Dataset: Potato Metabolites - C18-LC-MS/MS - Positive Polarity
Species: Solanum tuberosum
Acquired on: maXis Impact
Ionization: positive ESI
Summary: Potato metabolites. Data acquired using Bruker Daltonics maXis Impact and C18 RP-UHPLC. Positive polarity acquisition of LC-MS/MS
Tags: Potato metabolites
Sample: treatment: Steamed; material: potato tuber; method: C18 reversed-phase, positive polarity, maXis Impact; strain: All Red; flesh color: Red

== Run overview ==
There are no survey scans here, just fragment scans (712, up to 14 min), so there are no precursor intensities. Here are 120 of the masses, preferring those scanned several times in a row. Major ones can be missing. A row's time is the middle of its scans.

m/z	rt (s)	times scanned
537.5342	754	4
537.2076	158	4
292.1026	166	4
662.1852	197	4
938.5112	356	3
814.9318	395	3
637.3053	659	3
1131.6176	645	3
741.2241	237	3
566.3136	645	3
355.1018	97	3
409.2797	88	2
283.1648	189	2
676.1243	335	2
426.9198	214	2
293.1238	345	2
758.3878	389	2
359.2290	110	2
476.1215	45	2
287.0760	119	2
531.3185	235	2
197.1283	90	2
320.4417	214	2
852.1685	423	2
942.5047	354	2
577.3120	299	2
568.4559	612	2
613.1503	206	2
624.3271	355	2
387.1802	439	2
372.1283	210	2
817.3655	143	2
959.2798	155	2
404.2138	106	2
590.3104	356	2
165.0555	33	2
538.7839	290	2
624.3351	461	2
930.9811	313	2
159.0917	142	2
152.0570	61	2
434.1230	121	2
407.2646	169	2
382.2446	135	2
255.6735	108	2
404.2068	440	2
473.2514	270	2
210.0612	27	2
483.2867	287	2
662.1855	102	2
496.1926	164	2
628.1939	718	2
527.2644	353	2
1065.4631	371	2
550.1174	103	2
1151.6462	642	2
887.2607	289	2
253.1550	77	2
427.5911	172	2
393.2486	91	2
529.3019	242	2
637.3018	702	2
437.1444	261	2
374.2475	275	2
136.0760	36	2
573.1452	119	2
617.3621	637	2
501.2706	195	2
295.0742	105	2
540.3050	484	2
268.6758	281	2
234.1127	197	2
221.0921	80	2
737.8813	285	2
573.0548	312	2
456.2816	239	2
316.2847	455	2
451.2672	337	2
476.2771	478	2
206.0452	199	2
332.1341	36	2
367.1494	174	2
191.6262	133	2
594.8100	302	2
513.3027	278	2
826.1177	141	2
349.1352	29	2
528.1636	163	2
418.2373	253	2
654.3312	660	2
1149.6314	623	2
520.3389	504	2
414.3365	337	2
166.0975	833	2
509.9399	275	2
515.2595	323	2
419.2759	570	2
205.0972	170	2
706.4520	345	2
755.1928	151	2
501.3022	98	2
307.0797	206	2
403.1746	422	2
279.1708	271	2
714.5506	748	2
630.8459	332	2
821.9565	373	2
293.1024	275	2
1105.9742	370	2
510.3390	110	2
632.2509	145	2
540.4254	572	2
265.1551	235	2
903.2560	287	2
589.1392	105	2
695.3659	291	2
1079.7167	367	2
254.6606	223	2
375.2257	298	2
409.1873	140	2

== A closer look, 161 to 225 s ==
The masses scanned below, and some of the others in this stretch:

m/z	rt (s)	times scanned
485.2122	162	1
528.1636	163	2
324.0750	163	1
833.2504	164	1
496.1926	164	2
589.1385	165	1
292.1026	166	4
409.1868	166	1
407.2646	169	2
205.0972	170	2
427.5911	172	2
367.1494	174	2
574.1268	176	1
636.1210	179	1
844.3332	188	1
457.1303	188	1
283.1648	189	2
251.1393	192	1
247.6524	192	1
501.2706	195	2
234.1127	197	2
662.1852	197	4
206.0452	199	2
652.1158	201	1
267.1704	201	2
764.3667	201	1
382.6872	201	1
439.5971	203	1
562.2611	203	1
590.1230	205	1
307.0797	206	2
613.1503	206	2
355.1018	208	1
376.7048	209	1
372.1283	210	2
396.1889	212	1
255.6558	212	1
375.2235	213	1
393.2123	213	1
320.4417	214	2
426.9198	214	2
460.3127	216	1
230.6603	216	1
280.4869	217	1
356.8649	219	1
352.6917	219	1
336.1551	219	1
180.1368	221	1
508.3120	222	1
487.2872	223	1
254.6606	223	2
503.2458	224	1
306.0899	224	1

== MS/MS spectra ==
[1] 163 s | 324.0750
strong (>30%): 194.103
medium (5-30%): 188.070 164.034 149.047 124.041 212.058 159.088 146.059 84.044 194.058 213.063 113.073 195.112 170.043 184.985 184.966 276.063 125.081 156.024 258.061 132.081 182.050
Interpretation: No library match. No confident formula. By mass alone: 132.081 C9H10N+, 124.041 C6H6NO2+.

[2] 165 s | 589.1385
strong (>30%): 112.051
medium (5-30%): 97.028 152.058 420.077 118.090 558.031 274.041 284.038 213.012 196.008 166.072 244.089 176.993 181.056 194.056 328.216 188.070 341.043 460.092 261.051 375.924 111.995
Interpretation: Likely formula C19H25N8O12P ([M+H]+, ion C19H26N8O12P+).
Annotated peaks: 97.028: C5H5O2+; 112.051: C4H6N3O+; 166.072: C6H8N5O+; 196.008: C4H6NO8+; 328.216: C18H26N5O+
Chance of each structure for C19H25N8O12P [M+H]+: Nc1ccn(C2OC(COP(=O)(O)OC3C(CO)OC(n4cnc5c(=O)[nH]c(N)nc54)C3O)C(O)C2O)c(=O)n1 0.32; Nc1ccn(C2OC(CO)C(OP(=O)(O)OCC3OC(n4cnc5c(=O)[nH]c(N)nc54)C(O)C3O)C2O)c(=O)n1 0.08; N=c1ccn(C2OC(CO)C(O)C2OP(=O)(O)OCC2OC(n3cnc4c(O)nc(=N)[nH]c43)C(O)C2O)c(O)n1 0.08; N=C1N=C2C(N=CN2C2OC(CO)C(C(OP(=O)(O)O)C3OC(n4ccc(N)nc4=O)C(O)C3O)C2O)C(=O)N1 0.05; Nc1ccn(C2OC(COP(=O)(O)OCC3OC(n4cnc5c(=O)[nH]c(N)nc54)C(O)C3O)C(O)C2O)c(=O)n1 0.05; none of these 0.42

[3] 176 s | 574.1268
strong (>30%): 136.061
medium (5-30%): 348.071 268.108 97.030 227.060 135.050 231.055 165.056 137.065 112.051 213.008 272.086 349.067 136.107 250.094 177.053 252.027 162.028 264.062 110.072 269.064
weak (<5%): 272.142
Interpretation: Tentative composition C19H25N7O12P+.
Annotated peaks: 112.051: C4H6N3O+
Chance of each structure for C19H24N7O12P [M+H]+: Nc1ncnc2c1ncn2C1OC(CO)C(OP(=O)(O)OCC2OC(n3ccc(=O)[nH]c3=O)C(O)C2O)C1O 0.39; Uridylyladenosine, Nc1ncnc2c1ncn2C1OC(COP(=O)(O)OC2C(CO)OC(n3ccc(=O)[nH]c3=O)C2O)C(O)C1O 0.06; Nc1ncnc2c1ncn2C1OC(CO)C(O)C1OP(=O)(O)OCC1OC(n2ccc(=O)[nH]c2=O)C(O)C1O 0.04; none of these 0.51

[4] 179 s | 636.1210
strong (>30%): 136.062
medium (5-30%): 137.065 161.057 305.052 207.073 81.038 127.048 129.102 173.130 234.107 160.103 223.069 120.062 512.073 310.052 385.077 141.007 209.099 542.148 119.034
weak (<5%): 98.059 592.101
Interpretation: Likely formula C20H27N7O13P2 ([M+H]+, ion C20H28N7O13P2+).
Annotated peaks: 161.057: C6H5N6+; 207.073: C5H11N4O5+
Chance of each structure for C20H27N7O13P2 [M+H]+: Cc1cn(C2CC(O)C(COP(=O)(O)OC3CC(n4cnc5c(N)ncnc54)OC3COP(=O)(O)O)O2)c(=O)[nH]c1=O 0.39; Cc1cn(C2CC(OP(=O)(O)OCC3OC(n4cnc5c(N)ncnc54)CC3O)C(COP(=O)(O)O)O2)c(=O)[nH]c1=O 0.06; Cc1cn(C2CC(O)C(C(OP(=O)(O)O)C3CC(n4cnc5c(N)ncnc54)OC3COP(=O)(O)O)O2)c(=O)[nH]c1=O 0.04; Cc1cn(C2CCC(C(OP(=O)(O)O)C3C(O)C(COP(=O)(O)O)OC3n3cnc4c(N)ncnc43)O2)c(=O)[nH]c1=O 0.03; Cc1cn(C2CC(OP(=O)(O)O)C(COP(=O)(O)OC3CC(n4cnc5c(N)ncnc54)OC3CO)O2)c(=O)[nH]c1=O 0.03; none of these 0.45

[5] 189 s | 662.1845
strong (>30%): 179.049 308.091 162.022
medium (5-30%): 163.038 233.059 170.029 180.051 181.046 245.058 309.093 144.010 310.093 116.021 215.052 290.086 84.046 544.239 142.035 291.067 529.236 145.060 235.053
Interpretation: Likely formula C26H35N3O15S ([M+H]+, ion C26H36N3O15S+). Class: Carboxylic acids and derivatives.
Annotated peaks: 84.046: C4H6NO+; 142.035: C2H8NO6+; 144.010: C5H6NO2S+; 145.060: C5H9N2O3+; 162.022: C5H8NO3S+; 163.038: C9H7O3+; 170.029: C3H8NO7+; 181.046: C4H9N2O6+

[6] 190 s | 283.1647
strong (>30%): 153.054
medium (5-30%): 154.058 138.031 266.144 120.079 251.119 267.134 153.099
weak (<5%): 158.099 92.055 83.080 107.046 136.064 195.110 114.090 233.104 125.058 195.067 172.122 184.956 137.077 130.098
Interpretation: Likely formula C14H22N2O4 ([M+H]+, ion C14H23N2O4+).
Annotated peaks: 107.046: C2H7N2O3+ (C12H16O lost); 138.031: C7H6O3+•; 153.054: C8H9O3+ (C6H14N2O lost); 267.134: C13H19N2O4+ (CH4 lost)

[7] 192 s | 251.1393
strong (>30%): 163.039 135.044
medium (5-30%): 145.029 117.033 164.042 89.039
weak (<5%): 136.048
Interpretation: Tentatively Caffeoyl putrescin, NCCCCNC(=O)C=Cc1ccc(O)c(O)c1 (C13H18N2O3, [M+H]+). Class: Cinnamic acids and derivatives.
Annotated peaks: 89.039: C7H5+ (C6H14N2O3 lost); 117.033: C8H5O+ (C5H14N2O2 lost); 135.044: C8H7O2+ (C5H12N2O lost); 163.039: C9H7O3+ (C4H12N2 lost)
Chance of each structure for C13H18N2O3 [M+H]+: Caffeoyl putrescin, NCCCCNC(=O)C=Cc1ccc(O)c(O)c1 0.59; none of these 0.41

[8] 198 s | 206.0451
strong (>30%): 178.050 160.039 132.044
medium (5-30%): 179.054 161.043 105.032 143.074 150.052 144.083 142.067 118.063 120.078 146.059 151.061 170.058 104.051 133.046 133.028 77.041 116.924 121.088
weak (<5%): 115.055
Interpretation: Ion formula C10H8NO4+; adduct and structure open. This scan alone may not settle the call.
Annotated peaks: 115.055: C9H7+ (CHNO4 lost); 132.044: C8H6NO+ (C2H2O3 lost); 133.028: C8H5O2+ (C2H3NO2 lost); 160.039: C9H6NO2+ (CH2O2 lost); 178.050: C9H8NO3+ (CO lost)
Chance of each structure for C10H7NO4 [M+H]+: xanthurenic acid, O=C(O)c1cc(O)c2cccc(O)c2n1 0.07; 6-hydroxykynurenic acid, O=C(O)c1cc(=O)c2cc(O)ccc2[nH]1 0.03; none of these 0.90

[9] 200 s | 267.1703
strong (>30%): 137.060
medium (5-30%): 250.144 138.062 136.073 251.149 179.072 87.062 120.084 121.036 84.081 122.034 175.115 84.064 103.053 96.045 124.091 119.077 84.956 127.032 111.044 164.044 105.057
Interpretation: Likely formula C14H22N2O3 ([M+H]+, ion C14H23N2O3+). Class: Phenols.
Annotated peaks: 84.081: C5H10N+ (C9H13NO3 lost); 96.045: C5H6NO+ (C9H17NO2 lost); 103.053: C8H7+ (C6H16N2O3 lost); 111.044: C6H7O2+ (C8H16N2O lost); 137.060: C8H9O2+ (C6H14N2O lost); 250.144: C14H20NO3+ (NH3 lost)

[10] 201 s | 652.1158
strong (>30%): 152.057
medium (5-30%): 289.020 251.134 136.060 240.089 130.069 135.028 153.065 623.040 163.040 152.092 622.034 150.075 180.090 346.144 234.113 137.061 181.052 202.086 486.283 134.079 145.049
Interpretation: Likely formula C20H27N7O14P2 ([M+H]+, ion C20H28N7O14P2+).
Annotated peaks: 136.060: C4H10NO4+; 145.049: C6H9O4+; 150.075: C5H12NO4+; 251.134: C8H19N4O5+
Chance of each structure for C20H27N7O14P2 [M+H]+: Cc1cn(C2CC(O)C(COP(=O)(O)OC3CC(n4cnc5c(=O)[nH]c(N)nc54)OC3COP(=O)(O)O)O2)c(=O)[nH]c1=O 0.39; Cc1cn(C2CC(O)C(C(OP(=O)(O)O)C3CC(n4cnc5c(=O)[nH]c(N)nc54)OC3COP(=O)(O)O)O2)c(=O)[nH]c1=O 0.06; Cc1cn(C2CC(OP(=O)(O)O)C(COP(=O)(O)O)(CC3OC(n4cnc5c(=O)[nH]c(N)nc54)CC3O)O2)c(=O)[nH]c1=O 0.05; none of these 0.50

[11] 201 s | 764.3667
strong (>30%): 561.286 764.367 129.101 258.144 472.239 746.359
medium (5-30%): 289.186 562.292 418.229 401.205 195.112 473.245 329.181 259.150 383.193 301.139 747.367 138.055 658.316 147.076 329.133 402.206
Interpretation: Tentatively CC(=O)NC1C(O)OC(CO)C(O)C1OC(C)C(=O)NC(C)C(=O)NC(CCC(=O)NC(CCCCN)C(=O)NC(C)C(=O)NC(C)C(=O)O)C(=O)O or a related isomer (C31H53N7O15, [M+H]+). Class: Polypeptides.
Annotated peaks: 138.055: C7H8NO2+; 147.076: C5H11N2O3+; 195.112: C10H15N2O2+; 289.186: C12H25N4O4+; 746.359: C31H52N7O14+ (H2O lost); 764.367: C31H54N7O15+ (precursor)
Chance of each structure for C31H53N7O15 [M+H]+: CC(=O)NC1C(O)OC(CO)C(O)C1OC(C)C(=O)NC(C)C(=O)NC(CCC(=O)NC(CCCCN)C(=O)NC(C)C(=O)NC(C)C(=O)O)C(=O)O 0.43; none of these 0.57

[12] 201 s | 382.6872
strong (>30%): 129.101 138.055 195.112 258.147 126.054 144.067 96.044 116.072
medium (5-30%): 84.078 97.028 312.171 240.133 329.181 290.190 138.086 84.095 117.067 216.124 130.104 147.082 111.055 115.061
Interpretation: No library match. No confident formula. By mass alone: 116.072 C5H10NO2+.

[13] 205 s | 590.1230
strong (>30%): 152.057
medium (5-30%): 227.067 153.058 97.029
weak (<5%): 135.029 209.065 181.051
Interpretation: Likely formula C19H24N7O13P ([M+H]+, ion C19H25N7O13P+). Class: Purine nucleotides.
Annotated peaks: 97.029: C5H5O2+; 152.057: C5H6N5O+
Chance of each structure for C19H24N7O13P [M+H]+: Nc1nc2c(ncn2C2OC(CO)C(OP(=O)(O)OCC3OC(n4ccc(=O)[nH]c4=O)C(O)C3O)C2O)c(=O)[nH]1 0.10; N=c1nc(O)c2ncn(C3OC(COP(=O)(O)OC4C(O)C(CO)OC4n4ccc(O)nc4=O)C(O)C3O)c2[nH]1 0.06; Nc1nc2c(ncn2C2OC(COP(=O)(O)OC3C(CO)OC(n4ccc(=O)[nH]c4=O)C3O)C(O)C2O)c(=O)[nH]1 0.05; Nc1nc2c(ncn2C2OC(COP(=O)(O)OCC3OC(n4ccc(=O)[nH]c4=O)C(O)C3O)C(O)C2O)c(=O)[nH]1 0.04; none of these 0.75

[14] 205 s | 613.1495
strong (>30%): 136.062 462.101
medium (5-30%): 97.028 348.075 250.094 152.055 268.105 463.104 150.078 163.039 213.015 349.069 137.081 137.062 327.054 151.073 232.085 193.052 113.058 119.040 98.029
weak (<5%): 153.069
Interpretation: Likely formula C20H25N10O11P ([M+H]+, ion C20H26N10O11P+). Class: Purine nucleotides.
Annotated peaks: 97.028: C5H5O2+; 150.078: C6H8N5+; 152.055: C4H10NO5+; 153.069: C12H9+; 163.039: C9H7O3+
Chance of each structure for C20H25N10O11P [M+H]+: Nc1nc2c(ncn2C2OC(CO)C(O)C2OP(=O)(O)OCC2OC(n3cnc4c(N)ncnc43)C(O)C2O)c(=O)[nH]1 0.24; Nc1nc2c(ncn2C2OC(COP(=O)(O)OC3C(CO)OC(n4cnc5c(N)ncnc54)C3O)C(O)C2O)c(=O)[nH]1 0.17; Nc1nc2c(ncn2C2OC(CO)C(OP(=O)(O)OCC3OC(n4cnc5c(N)ncnc54)C(O)C3O)C2O)c(=O)[nH]1 0.07; Nc1nc2c(ncn2C2OC(COP(=O)(O)OCC3OC(n4cnc5c(N)ncnc54)C(O)C3O)C(O)C2O)c(=O)[nH]1 0.03; none of these 0.49

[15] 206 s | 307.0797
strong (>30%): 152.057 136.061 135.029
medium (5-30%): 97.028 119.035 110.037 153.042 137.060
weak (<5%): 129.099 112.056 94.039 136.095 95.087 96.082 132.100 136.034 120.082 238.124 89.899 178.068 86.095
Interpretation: Tentative composition C15H15O7+. This spectrum alone may not be enough to confirm it. Much of the strong signal is not assigned to this ion.

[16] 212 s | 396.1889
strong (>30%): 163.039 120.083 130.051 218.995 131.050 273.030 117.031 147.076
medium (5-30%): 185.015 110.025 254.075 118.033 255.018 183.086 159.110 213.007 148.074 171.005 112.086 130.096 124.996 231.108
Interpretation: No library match. No confident formula. By mass alone: 130.051 C5H8NO3+, 110.025 C5H4NO2+.

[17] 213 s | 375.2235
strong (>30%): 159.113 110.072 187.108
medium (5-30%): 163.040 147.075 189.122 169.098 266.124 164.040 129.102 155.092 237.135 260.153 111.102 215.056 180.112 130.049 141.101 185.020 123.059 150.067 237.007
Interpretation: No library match. Formula candidates: C16H31N4O6+ 0.10.

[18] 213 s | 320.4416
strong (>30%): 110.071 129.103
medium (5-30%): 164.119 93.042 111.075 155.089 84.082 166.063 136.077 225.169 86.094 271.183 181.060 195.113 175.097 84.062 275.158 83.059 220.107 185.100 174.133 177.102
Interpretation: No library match. No confident formula. By mass alone: 84.082 C5H10N+.

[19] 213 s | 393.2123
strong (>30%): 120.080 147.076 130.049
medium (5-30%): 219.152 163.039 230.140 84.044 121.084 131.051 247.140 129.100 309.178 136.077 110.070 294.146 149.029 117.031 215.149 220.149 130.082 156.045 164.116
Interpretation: Tentative composition C19H29N4O5+.
Annotated peaks: 84.044: C4H6NO+; 110.070: C5H8N3+; 136.077: C8H10NO+; 147.076: C5H11N2O3+; 156.045: C10H6NO+; 163.039: C9H7O3+; 215.149: C9H19N4O2+ (C10H10O3 lost); 230.140: C11H20NO4+ (C8H9N3O lost); 247.140: C9H19N4O4+ (C10H10O lost); 294.146: C14H20N3O4+ (C5H9NO lost)
Chance of each structure for C19H28N4O5 [M+H]+: Val-Phe-Gln, CC(C)C(N)C(=O)NC(Cc1ccccc1)C(=O)NC(CCC(N)=O)C(=O)O 0.22; Phe-Val-Gln, CC(C)C(NC(=O)C(N)Cc1ccccc1)C(=O)NC(CCC(N)=O)C(=O)O 0.19; none of these 0.59

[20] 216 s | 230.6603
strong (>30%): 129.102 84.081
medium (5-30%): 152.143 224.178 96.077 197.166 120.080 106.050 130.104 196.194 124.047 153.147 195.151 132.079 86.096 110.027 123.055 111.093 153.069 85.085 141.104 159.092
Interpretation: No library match. No confident formula.

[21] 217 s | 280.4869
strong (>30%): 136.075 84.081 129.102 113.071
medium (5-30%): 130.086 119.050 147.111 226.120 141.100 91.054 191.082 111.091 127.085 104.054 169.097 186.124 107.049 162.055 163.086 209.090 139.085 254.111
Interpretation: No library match. No confident formula.

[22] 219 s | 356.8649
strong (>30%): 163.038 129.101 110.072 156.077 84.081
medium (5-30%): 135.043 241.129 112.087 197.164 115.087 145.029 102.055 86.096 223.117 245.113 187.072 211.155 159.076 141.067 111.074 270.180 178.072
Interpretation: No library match. No confident formula. By mass alone: 115.087 C5H11N2O+, 102.055 C4H8NO2+, 86.096 C5H12N+, 84.081 C5H10N+.

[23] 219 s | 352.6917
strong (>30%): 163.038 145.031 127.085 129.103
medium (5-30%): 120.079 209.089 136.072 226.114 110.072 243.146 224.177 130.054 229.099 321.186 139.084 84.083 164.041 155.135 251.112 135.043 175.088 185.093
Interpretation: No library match. No confident formula.

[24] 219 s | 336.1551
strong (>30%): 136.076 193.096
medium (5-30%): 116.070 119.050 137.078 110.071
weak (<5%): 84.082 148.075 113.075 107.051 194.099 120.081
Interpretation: Tentatively Gly-Tyr-Pro, NCC(=O)NC(Cc1ccc(O)cc1)C(=O)N1CCCC1C(=O)O or a related isomer (C16H21N3O5, [M+H]+). Class: Carboxylic acids and derivatives.
Annotated peaks: 84.082: C5H10N+; 110.071: C5H8N3+; 116.070: C5H10NO2+; 119.050: C8H7O+; 136.076: C8H10NO+; 148.075: C9H10NO+ (C7H12N2O4 lost); 193.096: C10H13N2O2+ (C6H9NO3 lost)
Chance of each structure for C16H21N3O5 [M+H]+: Gly-Tyr-Pro, NCC(=O)NC(Cc1ccc(O)cc1)C(=O)N1CCCC1C(=O)O 0.43; Tyr-Gly-Pro, NC(Cc1ccc(O)cc1)C(=O)NCC(=O)N1CCCC1C(=O)O 0.05; none of these 0.52

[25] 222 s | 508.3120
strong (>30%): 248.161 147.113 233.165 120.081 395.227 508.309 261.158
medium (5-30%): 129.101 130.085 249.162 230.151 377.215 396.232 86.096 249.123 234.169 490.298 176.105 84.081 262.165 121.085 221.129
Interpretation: Likely formula C25H41N5O6 ([M+H]+, ion C25H42N5O6+). Class: Polypeptides.
Annotated peaks: 84.081: C5H10N+; 86.096: C5H12N+; 130.085: C6H12NO2+; 147.113: C6H15N2O2+; 221.129: C12H17N2O2+; 230.151: C10H20N3O3+; 233.165: C14H21N2O+; 248.161: C10H22N3O4+; 249.123: C13H17N2O3+; 261.158: C15H21N2O2+; 377.215: C19H29N4O4+ (C6H13NO2 lost); 395.227: C19H31N4O5+ (C6H11NO lost); 490.298: C25H40N5O5+ (H2O lost); 508.309: C25H42N5O6+ (precursor)
Chance of each structure for C25H41N5O6 [M+H]+: CCC(C)C(N)C(=O)NC(Cc1ccccc1)C(=O)NC(C(=O)NC(CCCCN)C(=O)O)C(C)O (in silico) 0.12; none of these 0.88

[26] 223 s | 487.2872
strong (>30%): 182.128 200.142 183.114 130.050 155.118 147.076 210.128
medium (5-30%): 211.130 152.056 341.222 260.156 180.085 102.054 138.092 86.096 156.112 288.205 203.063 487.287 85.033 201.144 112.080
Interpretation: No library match. No confident formula. By mass alone: 147.076 C5H11N2O3+, 138.092 C8H12NO+, 130.050 C5H8NO3+, 102.054 C4H8NO2+, 86.096 C5H12N+.

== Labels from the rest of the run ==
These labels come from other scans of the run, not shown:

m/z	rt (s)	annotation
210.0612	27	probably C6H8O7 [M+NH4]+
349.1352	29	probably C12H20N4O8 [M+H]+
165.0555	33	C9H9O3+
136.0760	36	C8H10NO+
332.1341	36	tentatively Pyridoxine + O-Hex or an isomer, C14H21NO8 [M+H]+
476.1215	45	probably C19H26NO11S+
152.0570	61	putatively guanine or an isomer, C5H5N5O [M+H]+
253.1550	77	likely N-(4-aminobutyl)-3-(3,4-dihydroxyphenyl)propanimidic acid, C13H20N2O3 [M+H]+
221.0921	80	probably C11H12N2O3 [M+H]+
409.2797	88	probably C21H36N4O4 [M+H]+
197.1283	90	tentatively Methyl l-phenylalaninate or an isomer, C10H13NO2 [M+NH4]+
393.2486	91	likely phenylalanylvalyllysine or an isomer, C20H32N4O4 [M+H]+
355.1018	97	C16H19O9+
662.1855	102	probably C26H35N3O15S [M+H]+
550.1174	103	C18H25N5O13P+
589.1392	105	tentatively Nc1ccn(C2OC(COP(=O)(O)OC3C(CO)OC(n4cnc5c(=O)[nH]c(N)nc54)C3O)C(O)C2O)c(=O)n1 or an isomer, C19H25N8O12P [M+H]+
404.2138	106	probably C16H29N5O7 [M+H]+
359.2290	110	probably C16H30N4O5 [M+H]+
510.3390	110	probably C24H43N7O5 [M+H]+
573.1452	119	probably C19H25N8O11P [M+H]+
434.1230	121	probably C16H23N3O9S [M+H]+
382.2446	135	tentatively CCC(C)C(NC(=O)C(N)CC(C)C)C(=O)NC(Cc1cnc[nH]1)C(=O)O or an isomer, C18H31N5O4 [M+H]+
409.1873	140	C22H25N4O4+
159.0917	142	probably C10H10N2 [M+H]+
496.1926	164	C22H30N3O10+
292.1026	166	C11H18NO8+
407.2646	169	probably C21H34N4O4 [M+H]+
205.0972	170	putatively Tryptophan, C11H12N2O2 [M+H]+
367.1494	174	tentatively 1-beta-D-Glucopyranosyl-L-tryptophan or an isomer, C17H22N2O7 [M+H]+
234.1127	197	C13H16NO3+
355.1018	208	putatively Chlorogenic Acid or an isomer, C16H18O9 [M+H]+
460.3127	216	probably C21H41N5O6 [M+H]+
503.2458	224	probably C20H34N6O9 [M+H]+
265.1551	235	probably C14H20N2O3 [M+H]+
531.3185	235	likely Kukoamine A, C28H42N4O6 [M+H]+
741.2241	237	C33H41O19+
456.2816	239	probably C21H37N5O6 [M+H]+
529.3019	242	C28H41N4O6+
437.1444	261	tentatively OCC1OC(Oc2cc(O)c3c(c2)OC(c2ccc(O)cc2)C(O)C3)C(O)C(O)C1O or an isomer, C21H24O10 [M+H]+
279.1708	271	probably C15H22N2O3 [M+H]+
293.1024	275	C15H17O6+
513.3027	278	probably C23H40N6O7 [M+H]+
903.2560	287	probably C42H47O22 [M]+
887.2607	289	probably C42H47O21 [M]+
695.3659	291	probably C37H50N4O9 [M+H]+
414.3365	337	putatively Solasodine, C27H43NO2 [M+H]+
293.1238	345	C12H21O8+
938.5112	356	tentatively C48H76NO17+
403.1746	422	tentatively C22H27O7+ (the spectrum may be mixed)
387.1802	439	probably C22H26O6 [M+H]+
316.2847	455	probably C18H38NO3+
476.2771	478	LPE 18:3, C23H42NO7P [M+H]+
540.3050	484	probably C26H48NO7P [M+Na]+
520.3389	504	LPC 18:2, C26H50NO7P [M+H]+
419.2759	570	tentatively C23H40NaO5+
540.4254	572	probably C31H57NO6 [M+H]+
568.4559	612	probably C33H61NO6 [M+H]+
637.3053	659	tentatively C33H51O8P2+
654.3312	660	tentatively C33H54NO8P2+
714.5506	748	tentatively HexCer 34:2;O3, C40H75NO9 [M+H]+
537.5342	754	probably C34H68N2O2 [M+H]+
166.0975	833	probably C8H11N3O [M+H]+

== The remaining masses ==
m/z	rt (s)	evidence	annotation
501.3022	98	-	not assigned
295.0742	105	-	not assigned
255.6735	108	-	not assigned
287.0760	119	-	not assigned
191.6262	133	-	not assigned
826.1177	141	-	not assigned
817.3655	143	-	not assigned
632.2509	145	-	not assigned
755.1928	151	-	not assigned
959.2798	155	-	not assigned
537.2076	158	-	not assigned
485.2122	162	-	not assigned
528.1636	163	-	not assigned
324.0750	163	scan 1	not assigned
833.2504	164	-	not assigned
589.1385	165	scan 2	probably C19H25N8O12P [M+H]+
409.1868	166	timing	probably [2M+H]+ of the molecule that gives 205.0972 (putatively Tryptophan)
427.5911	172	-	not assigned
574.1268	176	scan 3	tentatively C19H25N7O12P+
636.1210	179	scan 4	probably C20H27N7O13P2 [M+H]+
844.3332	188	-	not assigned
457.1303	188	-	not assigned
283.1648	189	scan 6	probably C14H22N2O4 [M+H]+
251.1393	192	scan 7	tentatively Caffeoyl putrescin, C13H18N2O3 [M+H]+
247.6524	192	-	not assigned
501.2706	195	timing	probably [2M+H]+ of the molecule that gives 251.1393 (tentatively Caffeoyl putrescin)
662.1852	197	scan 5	probably C26H35N3O15S [M+H]+
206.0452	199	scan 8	probably C10H8NO4+
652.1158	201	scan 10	probably C20H27N7O14P2 [M+H]+
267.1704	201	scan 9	probably C14H22N2O3 [M+H]+
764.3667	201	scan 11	tentatively CC(=O)NC1C(O)OC(CO)C(O)C1OC(C)C(=O)NC(C)C(=O)NC(CCC(=O)NC(CCCCN)C(=O)NC(C)C(=O)NC(C)C(=O)O)C(=O)O or an isomer, C31H53N7O15 [M+H]+
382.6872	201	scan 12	not assigned
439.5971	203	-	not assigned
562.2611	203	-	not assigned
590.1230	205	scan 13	probably C19H24N7O13P [M+H]+
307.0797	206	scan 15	tentatively C15H15O7+ (the spectrum may be mixed)
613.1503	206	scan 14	probably C20H25N10O11P [M+H]+
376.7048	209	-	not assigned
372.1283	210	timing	probably [M+NH4]+ of the molecule that gives 355.1018 (putatively Chlorogenic Acid or an isomer)
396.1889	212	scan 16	not assigned
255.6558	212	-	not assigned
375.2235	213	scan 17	not assigned
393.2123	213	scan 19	tentatively C19H29N4O5+
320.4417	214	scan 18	not assigned
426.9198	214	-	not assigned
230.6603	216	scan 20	not assigned
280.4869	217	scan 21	not assigned
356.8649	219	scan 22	not assigned
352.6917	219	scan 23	not assigned
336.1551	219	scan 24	tentatively Gly-Tyr-Pro or an isomer, C16H21N3O5 [M+H]+
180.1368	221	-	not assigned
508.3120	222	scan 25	probably C25H41N5O6 [M+H]+
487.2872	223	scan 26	not assigned
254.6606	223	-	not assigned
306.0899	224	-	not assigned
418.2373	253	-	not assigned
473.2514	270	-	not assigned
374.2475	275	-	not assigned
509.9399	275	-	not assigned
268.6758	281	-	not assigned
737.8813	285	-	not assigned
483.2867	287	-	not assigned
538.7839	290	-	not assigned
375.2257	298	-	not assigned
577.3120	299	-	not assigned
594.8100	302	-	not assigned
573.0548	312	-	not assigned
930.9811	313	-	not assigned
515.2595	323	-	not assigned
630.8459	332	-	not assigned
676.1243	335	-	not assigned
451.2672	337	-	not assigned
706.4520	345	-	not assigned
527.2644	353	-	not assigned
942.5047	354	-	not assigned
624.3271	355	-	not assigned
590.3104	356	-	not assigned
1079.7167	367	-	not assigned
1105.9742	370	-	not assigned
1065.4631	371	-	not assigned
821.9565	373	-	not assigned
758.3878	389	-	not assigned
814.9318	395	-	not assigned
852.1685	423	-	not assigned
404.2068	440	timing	probably [M+NH4]+ of the molecule that gives 387.1802 (C22H26O6)
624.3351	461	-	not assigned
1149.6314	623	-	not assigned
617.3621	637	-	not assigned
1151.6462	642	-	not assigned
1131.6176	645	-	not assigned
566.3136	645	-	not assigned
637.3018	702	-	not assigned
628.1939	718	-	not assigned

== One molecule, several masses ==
- At 170 s, 2 masses probably come from one molecule, putatively Tryptophan (C11H12N2O2): 205.0972 [M+H]+ and 409.1868 [2M+H]+.
- At 192 s, 2 masses probably come from one molecule, tentatively Caffeoyl putrescin (C13H18N2O3): 251.1393 [M+H]+ and 501.2706 [2M+H]+.
- At 208 s, 2 masses probably come from one molecule, putatively Chlorogenic Acid or an isomer (C16H18O9): 355.1018 [M+H]+ and 372.1283 [M+NH4]+.
- At 439 s, 2 masses probably come from one molecule, C22H26O6: 387.1802 [M+H]+ and 404.2068 [M+NH4]+.